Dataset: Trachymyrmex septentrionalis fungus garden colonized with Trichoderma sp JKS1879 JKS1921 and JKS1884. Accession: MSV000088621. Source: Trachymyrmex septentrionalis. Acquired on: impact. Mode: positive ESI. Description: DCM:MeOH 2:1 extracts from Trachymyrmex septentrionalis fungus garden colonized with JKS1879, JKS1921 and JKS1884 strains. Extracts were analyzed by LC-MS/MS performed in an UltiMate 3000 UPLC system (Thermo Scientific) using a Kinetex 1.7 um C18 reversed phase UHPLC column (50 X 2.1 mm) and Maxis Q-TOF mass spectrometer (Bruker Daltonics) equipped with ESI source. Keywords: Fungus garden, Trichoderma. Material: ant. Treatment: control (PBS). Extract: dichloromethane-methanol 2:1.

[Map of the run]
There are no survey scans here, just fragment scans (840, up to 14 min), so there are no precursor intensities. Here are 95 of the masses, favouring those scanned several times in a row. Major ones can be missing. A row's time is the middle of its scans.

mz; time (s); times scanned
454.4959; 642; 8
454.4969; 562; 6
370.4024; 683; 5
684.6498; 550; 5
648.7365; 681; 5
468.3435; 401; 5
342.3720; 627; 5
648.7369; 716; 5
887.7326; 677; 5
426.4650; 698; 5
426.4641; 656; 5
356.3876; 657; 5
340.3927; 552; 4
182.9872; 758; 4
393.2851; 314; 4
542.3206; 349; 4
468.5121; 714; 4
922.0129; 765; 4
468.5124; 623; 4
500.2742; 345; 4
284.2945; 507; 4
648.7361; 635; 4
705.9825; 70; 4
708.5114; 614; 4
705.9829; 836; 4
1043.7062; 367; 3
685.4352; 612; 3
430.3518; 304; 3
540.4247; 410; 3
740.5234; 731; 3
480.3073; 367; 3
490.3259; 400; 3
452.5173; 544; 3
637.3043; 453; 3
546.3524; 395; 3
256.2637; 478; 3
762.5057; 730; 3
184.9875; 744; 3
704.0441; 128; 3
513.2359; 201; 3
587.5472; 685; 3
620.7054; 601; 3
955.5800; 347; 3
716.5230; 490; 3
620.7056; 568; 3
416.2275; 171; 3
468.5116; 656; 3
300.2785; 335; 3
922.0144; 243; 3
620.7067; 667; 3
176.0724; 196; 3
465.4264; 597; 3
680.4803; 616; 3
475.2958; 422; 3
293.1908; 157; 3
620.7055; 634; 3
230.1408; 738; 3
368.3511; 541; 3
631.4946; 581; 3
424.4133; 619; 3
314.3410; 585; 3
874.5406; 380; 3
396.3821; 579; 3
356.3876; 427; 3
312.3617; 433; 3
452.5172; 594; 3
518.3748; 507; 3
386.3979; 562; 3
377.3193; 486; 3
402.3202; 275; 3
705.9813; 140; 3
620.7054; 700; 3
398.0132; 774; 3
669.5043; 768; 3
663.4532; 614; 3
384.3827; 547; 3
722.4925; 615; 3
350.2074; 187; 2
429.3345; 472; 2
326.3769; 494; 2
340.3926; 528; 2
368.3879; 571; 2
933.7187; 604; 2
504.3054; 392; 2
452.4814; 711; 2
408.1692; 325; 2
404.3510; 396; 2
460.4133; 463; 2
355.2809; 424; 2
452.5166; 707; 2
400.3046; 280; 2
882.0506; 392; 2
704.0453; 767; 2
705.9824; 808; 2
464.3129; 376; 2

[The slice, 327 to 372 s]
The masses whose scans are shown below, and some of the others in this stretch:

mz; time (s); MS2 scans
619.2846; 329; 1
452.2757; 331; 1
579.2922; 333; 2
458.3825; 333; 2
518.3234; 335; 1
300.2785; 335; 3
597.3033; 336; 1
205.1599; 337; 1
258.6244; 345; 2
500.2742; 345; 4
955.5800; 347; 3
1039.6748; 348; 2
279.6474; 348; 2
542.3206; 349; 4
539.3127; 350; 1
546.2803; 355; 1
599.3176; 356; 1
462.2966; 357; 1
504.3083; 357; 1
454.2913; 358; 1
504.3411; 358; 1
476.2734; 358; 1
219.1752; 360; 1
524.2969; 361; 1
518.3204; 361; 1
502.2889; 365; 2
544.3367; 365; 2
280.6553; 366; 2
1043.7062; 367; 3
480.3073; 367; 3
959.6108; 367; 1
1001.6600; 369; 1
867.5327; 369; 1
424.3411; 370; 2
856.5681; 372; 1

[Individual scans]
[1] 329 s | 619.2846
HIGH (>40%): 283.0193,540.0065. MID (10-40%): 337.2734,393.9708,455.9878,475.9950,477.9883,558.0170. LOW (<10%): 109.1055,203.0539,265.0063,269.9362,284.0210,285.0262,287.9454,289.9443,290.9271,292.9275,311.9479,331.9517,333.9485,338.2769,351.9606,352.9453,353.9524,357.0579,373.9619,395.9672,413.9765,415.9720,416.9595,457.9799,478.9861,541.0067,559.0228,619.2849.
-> Likely the lipid LPI 18:2 (C27H49O12P, [M+Na]+). Some main peaks are unassigned, so the spectrum may be mixed.

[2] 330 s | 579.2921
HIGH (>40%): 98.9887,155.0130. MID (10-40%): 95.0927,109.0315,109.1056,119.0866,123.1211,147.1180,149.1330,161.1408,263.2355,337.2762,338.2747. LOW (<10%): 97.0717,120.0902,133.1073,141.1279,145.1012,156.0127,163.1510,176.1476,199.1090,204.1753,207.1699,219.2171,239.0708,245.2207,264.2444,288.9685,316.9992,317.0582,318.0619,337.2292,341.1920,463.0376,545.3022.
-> A weak lead: LPI 18:2, C27H49O12P, [M+H-H2O]+.

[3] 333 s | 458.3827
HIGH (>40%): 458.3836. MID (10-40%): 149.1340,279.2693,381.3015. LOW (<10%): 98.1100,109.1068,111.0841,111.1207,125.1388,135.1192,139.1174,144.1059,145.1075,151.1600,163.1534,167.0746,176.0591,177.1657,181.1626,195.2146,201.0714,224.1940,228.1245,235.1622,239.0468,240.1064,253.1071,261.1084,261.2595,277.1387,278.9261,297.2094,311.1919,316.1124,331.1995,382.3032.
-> By mass alone: 149.1340 C11H17+. Candidate ion formulas, none certain: C26H52NO5+, score 0.31.

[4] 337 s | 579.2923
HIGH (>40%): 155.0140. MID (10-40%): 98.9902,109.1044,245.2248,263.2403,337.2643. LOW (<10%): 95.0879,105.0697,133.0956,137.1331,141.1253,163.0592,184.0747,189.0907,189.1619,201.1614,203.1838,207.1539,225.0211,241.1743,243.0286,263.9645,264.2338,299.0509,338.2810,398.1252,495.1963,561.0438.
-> Tentative composition C27H48O11P+. This scan alone may not settle the call.

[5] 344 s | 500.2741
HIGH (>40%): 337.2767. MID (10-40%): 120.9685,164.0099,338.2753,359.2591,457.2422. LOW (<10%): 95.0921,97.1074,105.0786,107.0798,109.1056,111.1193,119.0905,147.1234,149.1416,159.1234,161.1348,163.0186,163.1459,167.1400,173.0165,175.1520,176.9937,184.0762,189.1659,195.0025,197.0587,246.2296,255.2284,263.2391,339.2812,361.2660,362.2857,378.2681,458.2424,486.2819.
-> Composition C23H44NNaO7P+; not identified further. Likely class: Glycerophospholipids.

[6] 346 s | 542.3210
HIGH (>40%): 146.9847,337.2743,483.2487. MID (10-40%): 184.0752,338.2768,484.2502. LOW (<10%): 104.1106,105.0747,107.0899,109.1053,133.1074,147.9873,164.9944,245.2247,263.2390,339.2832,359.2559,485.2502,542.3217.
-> Precursor loses C3H9N to 483.2487. Likely formula C26H50NO7P ([M+Na]+, ion C26H50NNaO7P+). Likely class: Glycerophospholipids.

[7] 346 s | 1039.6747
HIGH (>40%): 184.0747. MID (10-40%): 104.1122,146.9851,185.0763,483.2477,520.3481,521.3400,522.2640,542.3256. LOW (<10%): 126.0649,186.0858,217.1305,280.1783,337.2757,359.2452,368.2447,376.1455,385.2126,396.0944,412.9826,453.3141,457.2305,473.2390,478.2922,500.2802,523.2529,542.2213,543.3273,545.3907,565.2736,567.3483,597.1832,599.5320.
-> Appears at about the same time as scan 6, and together they fit one molecule, C26H50NO7P, as [M+Na]+ there and [2M+H]+ here. The ion is then C52H101N2O14P2+.

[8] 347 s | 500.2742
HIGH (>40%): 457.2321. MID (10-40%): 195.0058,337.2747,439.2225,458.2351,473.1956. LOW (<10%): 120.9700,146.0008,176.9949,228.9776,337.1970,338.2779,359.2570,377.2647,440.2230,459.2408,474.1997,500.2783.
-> Likely formula C23H44NO7P ([M+Na]+, ion C23H44NNaO7P+). Likely class: Glycerophospholipids.

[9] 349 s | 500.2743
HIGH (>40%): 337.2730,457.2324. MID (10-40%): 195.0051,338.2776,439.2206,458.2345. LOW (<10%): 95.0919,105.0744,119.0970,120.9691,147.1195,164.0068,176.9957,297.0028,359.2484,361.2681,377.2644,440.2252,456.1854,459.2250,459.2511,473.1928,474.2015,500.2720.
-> Likely formula C23H44NO7P ([M+Na]+, ion C23H44NNaO7P+). Likely class: Glycerophospholipids.

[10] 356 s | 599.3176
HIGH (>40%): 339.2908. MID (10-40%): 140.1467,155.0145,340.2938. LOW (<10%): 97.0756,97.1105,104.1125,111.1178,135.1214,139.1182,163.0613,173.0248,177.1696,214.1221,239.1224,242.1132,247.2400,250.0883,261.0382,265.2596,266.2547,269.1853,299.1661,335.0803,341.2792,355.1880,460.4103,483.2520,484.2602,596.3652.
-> A weak lead: LPI 18:1, C27H51O12P, [M+H]+. This scan alone may not settle the call.

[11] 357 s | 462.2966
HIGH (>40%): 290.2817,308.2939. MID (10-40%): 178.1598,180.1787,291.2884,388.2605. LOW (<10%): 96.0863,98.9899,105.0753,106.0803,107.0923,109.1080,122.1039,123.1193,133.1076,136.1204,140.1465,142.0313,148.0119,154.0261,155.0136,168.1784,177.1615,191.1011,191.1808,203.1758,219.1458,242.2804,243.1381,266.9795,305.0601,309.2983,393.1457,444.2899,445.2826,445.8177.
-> Tentative composition C23H45NO6P+. This scan alone may not settle the call.

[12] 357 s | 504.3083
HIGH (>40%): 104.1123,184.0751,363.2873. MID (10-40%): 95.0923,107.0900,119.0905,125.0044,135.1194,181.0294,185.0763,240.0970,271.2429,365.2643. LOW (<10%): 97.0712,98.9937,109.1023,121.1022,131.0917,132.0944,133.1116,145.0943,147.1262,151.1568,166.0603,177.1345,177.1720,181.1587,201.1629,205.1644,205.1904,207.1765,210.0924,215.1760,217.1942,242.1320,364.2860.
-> Tentative composition C25H47NO7P+.

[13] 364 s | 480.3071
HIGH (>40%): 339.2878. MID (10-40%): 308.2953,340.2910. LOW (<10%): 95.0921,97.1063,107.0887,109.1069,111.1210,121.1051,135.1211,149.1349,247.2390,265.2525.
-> lysophosphatidylethanolamine; LPE 18:1; C23H46NO7P; [M+H]+. The chain is known only by its carbons and double bonds.

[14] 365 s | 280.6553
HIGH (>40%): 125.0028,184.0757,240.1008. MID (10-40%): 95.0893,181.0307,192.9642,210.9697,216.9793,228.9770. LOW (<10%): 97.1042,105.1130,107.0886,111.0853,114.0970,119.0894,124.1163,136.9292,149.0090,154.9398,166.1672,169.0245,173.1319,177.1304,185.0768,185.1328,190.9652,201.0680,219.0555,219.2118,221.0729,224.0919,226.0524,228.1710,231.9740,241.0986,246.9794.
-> Reads as inorganic or metal-containing ion. This scan alone may not settle the call.

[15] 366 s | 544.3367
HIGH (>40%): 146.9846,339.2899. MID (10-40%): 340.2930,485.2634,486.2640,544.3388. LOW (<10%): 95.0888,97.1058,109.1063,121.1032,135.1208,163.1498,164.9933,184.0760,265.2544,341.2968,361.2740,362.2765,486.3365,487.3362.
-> Likely formula C26H52NO7P ([M+Na]+, ion C26H52NNaO7P+). Likely class: Glycerophospholipids.

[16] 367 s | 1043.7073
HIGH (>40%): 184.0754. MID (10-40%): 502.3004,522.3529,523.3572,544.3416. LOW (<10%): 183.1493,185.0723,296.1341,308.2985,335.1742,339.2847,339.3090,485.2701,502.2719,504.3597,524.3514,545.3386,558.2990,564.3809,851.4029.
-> Comes out with scan 15, and together they fit one molecule, C26H52NO7P, as [M+Na]+ there and [2M+H]+ here. The ion is then C52H105N2O14P2+.

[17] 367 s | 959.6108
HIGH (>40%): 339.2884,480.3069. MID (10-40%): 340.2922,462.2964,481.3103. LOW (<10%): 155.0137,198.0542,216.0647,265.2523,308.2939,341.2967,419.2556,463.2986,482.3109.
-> Appears at about the same time as scan 13, and together they fit one molecule, C23H46NO7P, as [M+H]+ there and [2M+H]+ here. That would make the ion C46H93N2O14P2+.

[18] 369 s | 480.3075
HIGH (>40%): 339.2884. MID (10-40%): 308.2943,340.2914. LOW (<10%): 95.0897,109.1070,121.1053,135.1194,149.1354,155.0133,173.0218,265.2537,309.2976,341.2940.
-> lysophosphatidylethanolamine; LPE 18:1; C23H46NO7P; [M+H]+.

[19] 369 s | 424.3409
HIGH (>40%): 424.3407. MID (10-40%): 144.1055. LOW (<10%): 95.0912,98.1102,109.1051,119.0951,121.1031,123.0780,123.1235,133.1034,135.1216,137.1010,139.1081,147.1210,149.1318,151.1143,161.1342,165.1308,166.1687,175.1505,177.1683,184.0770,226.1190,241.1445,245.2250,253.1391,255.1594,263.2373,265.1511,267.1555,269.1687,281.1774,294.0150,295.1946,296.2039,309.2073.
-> Tentative composition C25H46NO4+.

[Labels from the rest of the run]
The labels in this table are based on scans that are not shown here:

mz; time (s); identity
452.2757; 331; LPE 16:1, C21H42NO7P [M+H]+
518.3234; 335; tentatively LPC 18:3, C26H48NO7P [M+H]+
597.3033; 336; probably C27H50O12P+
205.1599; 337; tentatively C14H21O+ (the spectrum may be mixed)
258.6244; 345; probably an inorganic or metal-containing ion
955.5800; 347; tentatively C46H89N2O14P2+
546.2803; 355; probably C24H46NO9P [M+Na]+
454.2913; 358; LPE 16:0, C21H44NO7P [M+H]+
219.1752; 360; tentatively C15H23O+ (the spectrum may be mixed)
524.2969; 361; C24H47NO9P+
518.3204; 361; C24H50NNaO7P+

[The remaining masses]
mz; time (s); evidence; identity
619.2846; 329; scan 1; likely LPI 18:2, C27H49O12P [M+Na]+ (the spectrum may be mixed)
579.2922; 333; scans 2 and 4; tentatively LPI 18:2, C27H49O12P [M+H-H2O]+
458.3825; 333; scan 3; unassigned
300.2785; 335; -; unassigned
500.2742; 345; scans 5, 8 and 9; probably C23H44NO7P [M+Na]+
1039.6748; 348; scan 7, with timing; probably [2M+H]+ of the molecule that gives 542.3206 (C26H50NO7P)
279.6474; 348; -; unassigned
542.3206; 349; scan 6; probably C26H50NO7P [M+Na]+
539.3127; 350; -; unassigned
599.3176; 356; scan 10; tentatively LPI 18:1, C27H51O12P [M+H]+
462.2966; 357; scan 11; tentatively C23H45NO6P+
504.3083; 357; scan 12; tentatively C25H47NO7P+
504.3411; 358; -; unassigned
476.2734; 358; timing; probably [M+Na]+ of the molecule that gives 454.2913 (LPE 16:0)
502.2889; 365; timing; probably [M+Na]+ of the molecule that gives 480.3073 (LPE 18:1)
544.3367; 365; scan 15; probably C26H52NO7P [M+Na]+
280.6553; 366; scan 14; probably an inorganic or metal-containing ion
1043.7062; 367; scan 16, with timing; probably [2M+H]+ of the molecule that gives 544.3367 (C26H52NO7P)
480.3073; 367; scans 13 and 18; LPE 18:1, C23H46NO7P [M+H]+
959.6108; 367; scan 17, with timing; probably [2M+H]+ of the molecule that gives 480.3073 (LPE 18:1)
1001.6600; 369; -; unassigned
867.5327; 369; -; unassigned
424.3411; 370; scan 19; tentatively C25H46NO4+
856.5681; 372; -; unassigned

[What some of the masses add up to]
- At 349 s, 2 masses probably come from one molecule, C26H50NO7P: 542.3206 [M+Na]+ and 1039.6748 [2M+H]+.
- At 358 s, 2 masses probably come from one molecule, LPE 16:0 (C21H44NO7P): 454.2913 [M+H]+ and 476.2734 [M+Na]+.
- At 365 s, 2 masses probably come from one molecule, C26H52NO7P: 544.3367 [M+Na]+ and 1043.7062 [2M+H]+.
- At 367 s, 3 masses probably come from one molecule, LPE 18:1 (C23H46NO7P): 480.3073 [M+H]+, 502.2889 [M+Na]+ and 959.6108 [2M+H]+.